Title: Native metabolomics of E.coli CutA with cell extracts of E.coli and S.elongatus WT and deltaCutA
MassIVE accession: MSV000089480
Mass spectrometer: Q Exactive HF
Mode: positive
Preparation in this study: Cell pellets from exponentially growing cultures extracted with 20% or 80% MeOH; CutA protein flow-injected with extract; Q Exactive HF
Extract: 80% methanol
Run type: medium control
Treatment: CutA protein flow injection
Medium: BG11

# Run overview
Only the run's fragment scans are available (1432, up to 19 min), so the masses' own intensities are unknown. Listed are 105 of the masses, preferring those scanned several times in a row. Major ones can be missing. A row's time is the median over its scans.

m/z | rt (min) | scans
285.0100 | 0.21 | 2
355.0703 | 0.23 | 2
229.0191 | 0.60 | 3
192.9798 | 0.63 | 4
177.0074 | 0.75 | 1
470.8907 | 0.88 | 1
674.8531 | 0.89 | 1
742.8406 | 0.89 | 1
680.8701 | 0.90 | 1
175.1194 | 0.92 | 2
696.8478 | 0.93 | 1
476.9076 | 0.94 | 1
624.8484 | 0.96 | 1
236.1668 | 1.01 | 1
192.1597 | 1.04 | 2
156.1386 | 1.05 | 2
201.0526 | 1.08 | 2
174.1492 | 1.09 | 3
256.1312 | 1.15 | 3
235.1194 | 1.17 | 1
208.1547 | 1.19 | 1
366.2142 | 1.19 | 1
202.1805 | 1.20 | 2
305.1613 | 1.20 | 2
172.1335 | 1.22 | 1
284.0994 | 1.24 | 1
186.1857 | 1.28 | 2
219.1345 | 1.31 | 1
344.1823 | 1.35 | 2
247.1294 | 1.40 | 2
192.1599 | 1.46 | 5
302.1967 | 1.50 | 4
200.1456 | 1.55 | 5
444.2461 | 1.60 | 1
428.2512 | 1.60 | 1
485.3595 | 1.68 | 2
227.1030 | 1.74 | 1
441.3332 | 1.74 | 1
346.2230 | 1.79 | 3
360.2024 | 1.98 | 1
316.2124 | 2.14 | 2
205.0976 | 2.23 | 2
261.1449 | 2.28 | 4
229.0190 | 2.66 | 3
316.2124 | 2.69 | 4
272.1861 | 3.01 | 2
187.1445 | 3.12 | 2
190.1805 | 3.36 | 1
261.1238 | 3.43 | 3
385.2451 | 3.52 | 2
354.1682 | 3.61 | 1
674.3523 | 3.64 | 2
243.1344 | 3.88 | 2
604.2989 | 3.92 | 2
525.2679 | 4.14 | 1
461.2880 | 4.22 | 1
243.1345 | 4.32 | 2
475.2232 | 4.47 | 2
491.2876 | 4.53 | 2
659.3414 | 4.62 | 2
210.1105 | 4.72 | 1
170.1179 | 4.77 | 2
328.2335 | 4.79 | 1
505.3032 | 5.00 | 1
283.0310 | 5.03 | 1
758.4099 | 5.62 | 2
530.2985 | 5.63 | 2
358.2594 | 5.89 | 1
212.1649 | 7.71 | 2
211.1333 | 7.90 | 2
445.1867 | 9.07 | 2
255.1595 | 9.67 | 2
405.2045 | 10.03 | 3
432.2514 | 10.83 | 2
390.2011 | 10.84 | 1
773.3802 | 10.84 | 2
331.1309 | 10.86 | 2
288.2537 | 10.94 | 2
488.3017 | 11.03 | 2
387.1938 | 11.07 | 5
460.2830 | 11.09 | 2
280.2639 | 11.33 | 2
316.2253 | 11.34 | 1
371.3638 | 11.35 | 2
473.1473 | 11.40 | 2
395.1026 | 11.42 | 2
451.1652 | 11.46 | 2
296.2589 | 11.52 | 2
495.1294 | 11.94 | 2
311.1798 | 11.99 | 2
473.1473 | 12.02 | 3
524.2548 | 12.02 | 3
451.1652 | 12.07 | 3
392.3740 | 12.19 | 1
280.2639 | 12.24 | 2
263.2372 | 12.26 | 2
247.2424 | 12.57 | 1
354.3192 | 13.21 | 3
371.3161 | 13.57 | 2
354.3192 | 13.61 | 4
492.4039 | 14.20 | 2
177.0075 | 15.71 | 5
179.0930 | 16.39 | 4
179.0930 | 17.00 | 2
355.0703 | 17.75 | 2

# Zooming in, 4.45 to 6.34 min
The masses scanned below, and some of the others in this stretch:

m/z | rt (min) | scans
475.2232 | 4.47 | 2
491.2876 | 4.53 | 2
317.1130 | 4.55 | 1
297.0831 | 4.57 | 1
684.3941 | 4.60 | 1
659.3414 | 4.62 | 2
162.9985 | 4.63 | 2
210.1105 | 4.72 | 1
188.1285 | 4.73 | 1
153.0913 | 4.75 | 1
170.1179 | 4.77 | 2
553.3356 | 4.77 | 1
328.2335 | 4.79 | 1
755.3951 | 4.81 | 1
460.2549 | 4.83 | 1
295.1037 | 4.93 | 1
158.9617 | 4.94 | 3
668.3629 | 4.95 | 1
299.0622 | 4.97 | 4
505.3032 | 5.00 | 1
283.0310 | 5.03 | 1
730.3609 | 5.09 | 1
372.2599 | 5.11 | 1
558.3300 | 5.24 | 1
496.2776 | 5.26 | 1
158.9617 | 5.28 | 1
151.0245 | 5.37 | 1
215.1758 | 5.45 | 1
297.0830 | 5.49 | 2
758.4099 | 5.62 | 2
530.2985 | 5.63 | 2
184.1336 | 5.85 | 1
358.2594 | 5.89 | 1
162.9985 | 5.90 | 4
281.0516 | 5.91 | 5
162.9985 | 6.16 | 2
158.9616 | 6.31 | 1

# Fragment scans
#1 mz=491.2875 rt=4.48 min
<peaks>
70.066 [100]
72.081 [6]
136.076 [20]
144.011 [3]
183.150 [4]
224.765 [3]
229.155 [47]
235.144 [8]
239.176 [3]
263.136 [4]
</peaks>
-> Best ion formula, uncertain: C25H39N4O6+.
Peak formulas, by exact mass: 263.136: C9H19N4O5+ | 235.144: C13H19N2O2+ | 229.155: C11H21N2O3+ | 136.076: C8H10NO+ | 72.081: C4H10N+ | 70.066: C4H8N+

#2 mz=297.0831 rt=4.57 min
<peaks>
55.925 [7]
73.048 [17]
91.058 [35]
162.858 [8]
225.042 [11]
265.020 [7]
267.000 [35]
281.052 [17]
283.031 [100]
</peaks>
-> Reads as iron adduct ion (FeC10H25O4S+).

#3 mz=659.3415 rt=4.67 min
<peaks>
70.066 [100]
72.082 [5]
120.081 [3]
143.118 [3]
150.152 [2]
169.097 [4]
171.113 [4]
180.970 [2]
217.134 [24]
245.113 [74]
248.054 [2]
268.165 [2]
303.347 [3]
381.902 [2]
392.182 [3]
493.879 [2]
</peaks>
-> [M+H]+ of C32H46N6O9; probably CC(NC(=O)C(N)C(C)C)C(=O)N1CCCC1C(=O)NC(Cc1ccccc1)C(=O)N1CCCC1C(=O)NC(CCC(=O)O)C(=O)O or a near isomer. Class: Carboxylic acids and derivatives.
Peak formulas, by exact mass: 245.113: C8H15N5O4+• | 217.134: C13H17N2O+ | 171.113: C8H15N2O2+ | 72.082: C4H10N+ | 70.066: C4H8N+

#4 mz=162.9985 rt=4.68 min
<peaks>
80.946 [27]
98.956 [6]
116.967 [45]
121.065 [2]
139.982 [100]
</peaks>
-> Reads as inorganic or metal-containing ion.

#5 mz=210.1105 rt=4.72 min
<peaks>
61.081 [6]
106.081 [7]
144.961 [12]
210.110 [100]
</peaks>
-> The ion is C9H17NNaO3+. This ion alone may not settle the call.

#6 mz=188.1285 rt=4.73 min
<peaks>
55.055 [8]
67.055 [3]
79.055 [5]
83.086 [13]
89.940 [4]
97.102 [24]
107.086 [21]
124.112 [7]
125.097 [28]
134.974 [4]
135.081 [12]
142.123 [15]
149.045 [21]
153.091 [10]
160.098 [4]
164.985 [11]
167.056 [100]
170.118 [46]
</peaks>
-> The ion is C9H18NO3+.
Peak formulas, by exact mass: 170.118: C9H16NO2+ loss of H2O | 160.098: C7H14NO3+ loss of C2H4 | 153.091: C9H13O2+ loss of H2O + NH3 | 142.123: C8H16NO+ loss of CH2O2 | 135.081: C9H11O+ loss of 2 H2O + NH3 | 125.097: C8H13O+ loss of CH5NO2 | 124.112: C8H14N+ loss of CH2O2 + H2O | 107.086: C8H11+ | 97.102: C7H13+ loss of C2H5NO3 | 83.086: C6H11+ | 79.055: C6H7+ | 55.055: C4H7+
Chance of each structure for C9H17NO3 [M+H]+: 9-amino-9-oxononanoic acid, NC(=O)CCCCCCCC(=O)O 0.16 | something else 0.84

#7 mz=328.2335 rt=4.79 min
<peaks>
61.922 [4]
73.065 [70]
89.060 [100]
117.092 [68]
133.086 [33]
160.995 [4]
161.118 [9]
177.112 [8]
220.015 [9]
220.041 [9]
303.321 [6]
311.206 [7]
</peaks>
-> Tentatively CCOCCOCCOCCOCCOCCOCCO (C14H30O7, [M+NH4]+). Class: Organooxygen compounds.
Peak formulas, by exact mass: 177.112: C8H17O4+ | 161.118: C8H17O3+ | 133.086: C6H13O3+ | 117.092: C6H13O2+ | 89.060: C4H9O2+ | 73.065: C4H9O+
Chance of each structure for C14H30O7 [M+NH4]+: CCOCCOCCOCCOCCOCCOCCO 0.70 | something else 0.30

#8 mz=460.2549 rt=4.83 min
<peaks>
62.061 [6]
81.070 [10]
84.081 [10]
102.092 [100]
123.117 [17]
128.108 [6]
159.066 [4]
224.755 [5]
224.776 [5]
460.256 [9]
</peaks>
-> Tentative formulas, best first: C22H38NO9+ 0.87. Under C22H38NO9+: fragment formulas: 159.066 C7H11O4+, 123.117 C9H15+, 81.070 C6H9+. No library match.

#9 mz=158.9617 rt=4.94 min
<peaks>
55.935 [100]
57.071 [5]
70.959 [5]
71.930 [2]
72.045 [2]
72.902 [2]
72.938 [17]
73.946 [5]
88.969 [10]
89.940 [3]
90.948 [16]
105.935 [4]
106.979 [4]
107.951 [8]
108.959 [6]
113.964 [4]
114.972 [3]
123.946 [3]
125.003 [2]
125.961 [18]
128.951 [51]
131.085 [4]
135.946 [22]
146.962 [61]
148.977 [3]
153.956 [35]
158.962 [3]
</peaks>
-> Reads as salt cluster ion.

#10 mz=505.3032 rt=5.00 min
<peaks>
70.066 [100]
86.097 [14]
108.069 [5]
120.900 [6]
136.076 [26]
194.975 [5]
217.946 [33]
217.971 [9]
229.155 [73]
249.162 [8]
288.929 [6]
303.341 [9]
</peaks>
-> [M+H]+ of C26H40N4O6; a weak lead is CCC(C)C(NC(=O)C1CCCN1C(=O)C(NC(=O)C(N)Cc1ccc(O)cc1)C(C)CC)C(=O)O or something close to it.
Peak formulas, by exact mass: 229.155: C11H21N2O3+ | 136.076: C8H10NO+ | 86.097: C5H12N+ | 70.066: C4H8N+

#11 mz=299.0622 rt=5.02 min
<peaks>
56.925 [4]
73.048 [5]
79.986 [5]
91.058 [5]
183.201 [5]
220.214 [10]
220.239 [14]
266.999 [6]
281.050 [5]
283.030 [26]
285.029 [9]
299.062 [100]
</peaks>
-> Reads as metal adduct ion.

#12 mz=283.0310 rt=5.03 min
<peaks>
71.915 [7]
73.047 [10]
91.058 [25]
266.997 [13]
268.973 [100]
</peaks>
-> Reads as inorganic or metal-containing ion.

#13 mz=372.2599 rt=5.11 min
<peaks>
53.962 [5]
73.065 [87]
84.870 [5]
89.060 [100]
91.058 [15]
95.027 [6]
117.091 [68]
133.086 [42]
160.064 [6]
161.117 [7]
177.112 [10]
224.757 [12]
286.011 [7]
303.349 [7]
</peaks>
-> [M+NH4]+ of C16H34O8, probably CCOCCOCCOCCOCCOCCOCCOCCO. Class: Organooxygen compounds.
Peak formulas, by exact mass: 177.112: C8H17O4+ | 161.117: C8H17O3+ | 133.086: C6H13O3+ | 117.091: C6H13O2+ | 89.060: C4H9O2+ | 73.065: C4H9O+
Chance of each structure for C16H34O8 [M+NH4]+: CCOCCOCCOCCOCCOCCOCCOCCO 0.71 | something else 0.29

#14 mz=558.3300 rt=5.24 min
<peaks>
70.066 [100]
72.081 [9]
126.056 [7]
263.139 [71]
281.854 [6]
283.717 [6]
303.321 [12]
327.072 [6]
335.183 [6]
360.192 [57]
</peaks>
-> [M+H]+ of C29H43N5O6; probably CC(C)C(N)C(=O)NC(C(=O)N1CCCC1C(=O)N1CCCC1C(=O)NC(Cc1ccccc1)C(=O)O)C(C)C or a near isomer. Class: Polypeptides.
Peak formulas, by exact mass: 126.056: C6H8NO2+ | 72.081: C4H10N+ | 70.066: C4H8N+

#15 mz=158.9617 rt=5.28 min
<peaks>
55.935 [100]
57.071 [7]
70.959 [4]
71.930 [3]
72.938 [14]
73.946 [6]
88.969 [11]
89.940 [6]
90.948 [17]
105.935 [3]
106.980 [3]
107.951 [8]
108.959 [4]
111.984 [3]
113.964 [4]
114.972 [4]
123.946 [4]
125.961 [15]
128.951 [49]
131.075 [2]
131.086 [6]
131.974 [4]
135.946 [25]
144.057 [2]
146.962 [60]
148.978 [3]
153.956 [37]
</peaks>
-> Reads as salt cluster ion.

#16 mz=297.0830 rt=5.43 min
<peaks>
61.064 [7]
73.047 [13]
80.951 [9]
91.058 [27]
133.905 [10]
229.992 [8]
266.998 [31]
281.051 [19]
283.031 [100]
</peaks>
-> Reads as iron adduct ion (FeC10H25O4S+).

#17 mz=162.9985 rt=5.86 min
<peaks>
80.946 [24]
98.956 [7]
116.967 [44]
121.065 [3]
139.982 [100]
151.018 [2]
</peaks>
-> Reads as inorganic or metal-containing ion.

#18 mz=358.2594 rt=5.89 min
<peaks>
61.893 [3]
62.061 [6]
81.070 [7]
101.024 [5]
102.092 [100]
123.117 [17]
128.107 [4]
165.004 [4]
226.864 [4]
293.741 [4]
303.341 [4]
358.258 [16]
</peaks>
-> Best ion formula, uncertain: C19H36NO5+.
Peak formulas, by exact mass: 358.258: precursor | 128.107: C7H14NO+ | 123.117: C9H15+ | 102.092: C5H12NO+ | 101.024: C4H5O3+ | 81.070: C6H9+ | 62.061: C2H8NO+
Chance of each structure for C19H35NO5 [M+H]+: CCCCOC(=O)CCC(=O)OC1CC(C)(C)N(CCO)C(C)(C)C1 (in silico) 0.12 | something else 0.88

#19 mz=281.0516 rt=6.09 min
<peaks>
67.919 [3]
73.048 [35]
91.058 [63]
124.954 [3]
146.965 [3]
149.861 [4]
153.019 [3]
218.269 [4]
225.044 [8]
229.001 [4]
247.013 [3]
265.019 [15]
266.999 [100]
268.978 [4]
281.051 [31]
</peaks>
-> Reads as siloxane background ion.

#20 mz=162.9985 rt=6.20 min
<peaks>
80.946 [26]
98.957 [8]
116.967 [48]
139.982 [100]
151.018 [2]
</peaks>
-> Reads as inorganic or metal-containing ion.

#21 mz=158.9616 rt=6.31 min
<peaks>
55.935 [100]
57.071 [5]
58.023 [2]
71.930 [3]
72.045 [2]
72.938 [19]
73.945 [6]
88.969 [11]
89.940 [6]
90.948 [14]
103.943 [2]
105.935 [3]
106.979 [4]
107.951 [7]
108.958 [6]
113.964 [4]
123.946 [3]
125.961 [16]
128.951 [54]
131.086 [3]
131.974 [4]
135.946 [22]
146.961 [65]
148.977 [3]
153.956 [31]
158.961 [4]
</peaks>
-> Reads as salt cluster ion.

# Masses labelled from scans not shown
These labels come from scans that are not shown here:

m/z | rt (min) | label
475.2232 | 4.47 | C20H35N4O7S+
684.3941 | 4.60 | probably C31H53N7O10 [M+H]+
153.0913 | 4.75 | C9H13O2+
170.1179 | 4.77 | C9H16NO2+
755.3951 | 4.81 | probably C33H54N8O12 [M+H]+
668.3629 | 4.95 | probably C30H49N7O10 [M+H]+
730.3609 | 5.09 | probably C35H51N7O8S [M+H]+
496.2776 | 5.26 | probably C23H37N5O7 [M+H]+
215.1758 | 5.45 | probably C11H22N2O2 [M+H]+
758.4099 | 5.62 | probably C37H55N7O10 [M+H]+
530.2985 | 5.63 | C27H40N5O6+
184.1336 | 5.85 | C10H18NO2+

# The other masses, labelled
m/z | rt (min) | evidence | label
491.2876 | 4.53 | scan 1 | tentatively C25H39N4O6+
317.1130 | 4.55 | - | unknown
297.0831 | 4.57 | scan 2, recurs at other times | probably an iron adduct ion (perhaps background, or a peak's tail)
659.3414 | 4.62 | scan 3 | likely CC(NC(=O)C(N)C(C)C)C(=O)N1CCCC1C(=O)NC(Cc1ccccc1)C(=O)N1CCCC1C(=O)NC(CCC(=O)O)C(=O)O or an isomer, C32H46N6O9 [M+H]+
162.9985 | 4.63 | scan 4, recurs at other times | probably an inorganic or metal-containing ion (perhaps background, or a peak's tail)
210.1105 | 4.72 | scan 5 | probably C9H17NNaO3+
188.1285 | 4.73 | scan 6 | C9H18NO3+
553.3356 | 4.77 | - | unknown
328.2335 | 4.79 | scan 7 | tentatively CCOCCOCCOCCOCCOCCOCCO, C14H30O7 [M+NH4]+, usually a lab contaminant
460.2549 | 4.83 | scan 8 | unknown
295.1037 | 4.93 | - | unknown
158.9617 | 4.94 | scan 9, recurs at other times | probably a salt cluster ion (perhaps background, or a peak's tail)
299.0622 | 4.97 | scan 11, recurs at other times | probably a metal adduct ion (perhaps background, or a peak's tail)
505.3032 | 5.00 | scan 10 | tentatively CCC(C)C(NC(=O)C1CCCN1C(=O)C(NC(=O)C(N)Cc1ccc(O)cc1)C(C)CC)C(=O)O or an isomer, C26H40N4O6 [M+H]+
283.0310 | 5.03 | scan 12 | probably an inorganic or metal-containing ion
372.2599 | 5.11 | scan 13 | likely CCOCCOCCOCCOCCOCCOCCOCCO, C16H34O8 [M+NH4]+, usually a lab contaminant
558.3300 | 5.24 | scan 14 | likely CC(C)C(N)C(=O)NC(C(=O)N1CCCC1C(=O)N1CCCC1C(=O)NC(Cc1ccccc1)C(=O)O)C(C)C or an isomer, C29H43N5O6 [M+H]+
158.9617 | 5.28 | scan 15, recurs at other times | probably a salt cluster ion (perhaps background, or a peak's tail)
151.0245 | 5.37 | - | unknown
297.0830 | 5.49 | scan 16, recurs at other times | probably an iron adduct ion (perhaps background, or a peak's tail)
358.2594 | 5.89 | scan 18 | tentatively C19H36NO5+
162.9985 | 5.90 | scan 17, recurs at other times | probably an inorganic or metal-containing ion (perhaps background, or a peak's tail)
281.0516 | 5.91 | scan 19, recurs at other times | probably a siloxane background ion (perhaps background, or a peak's tail)
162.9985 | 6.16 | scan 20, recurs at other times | probably an inorganic or metal-containing ion (perhaps background, or a peak's tail)
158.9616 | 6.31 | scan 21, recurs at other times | probably a salt cluster ion (perhaps background, or a peak's tail)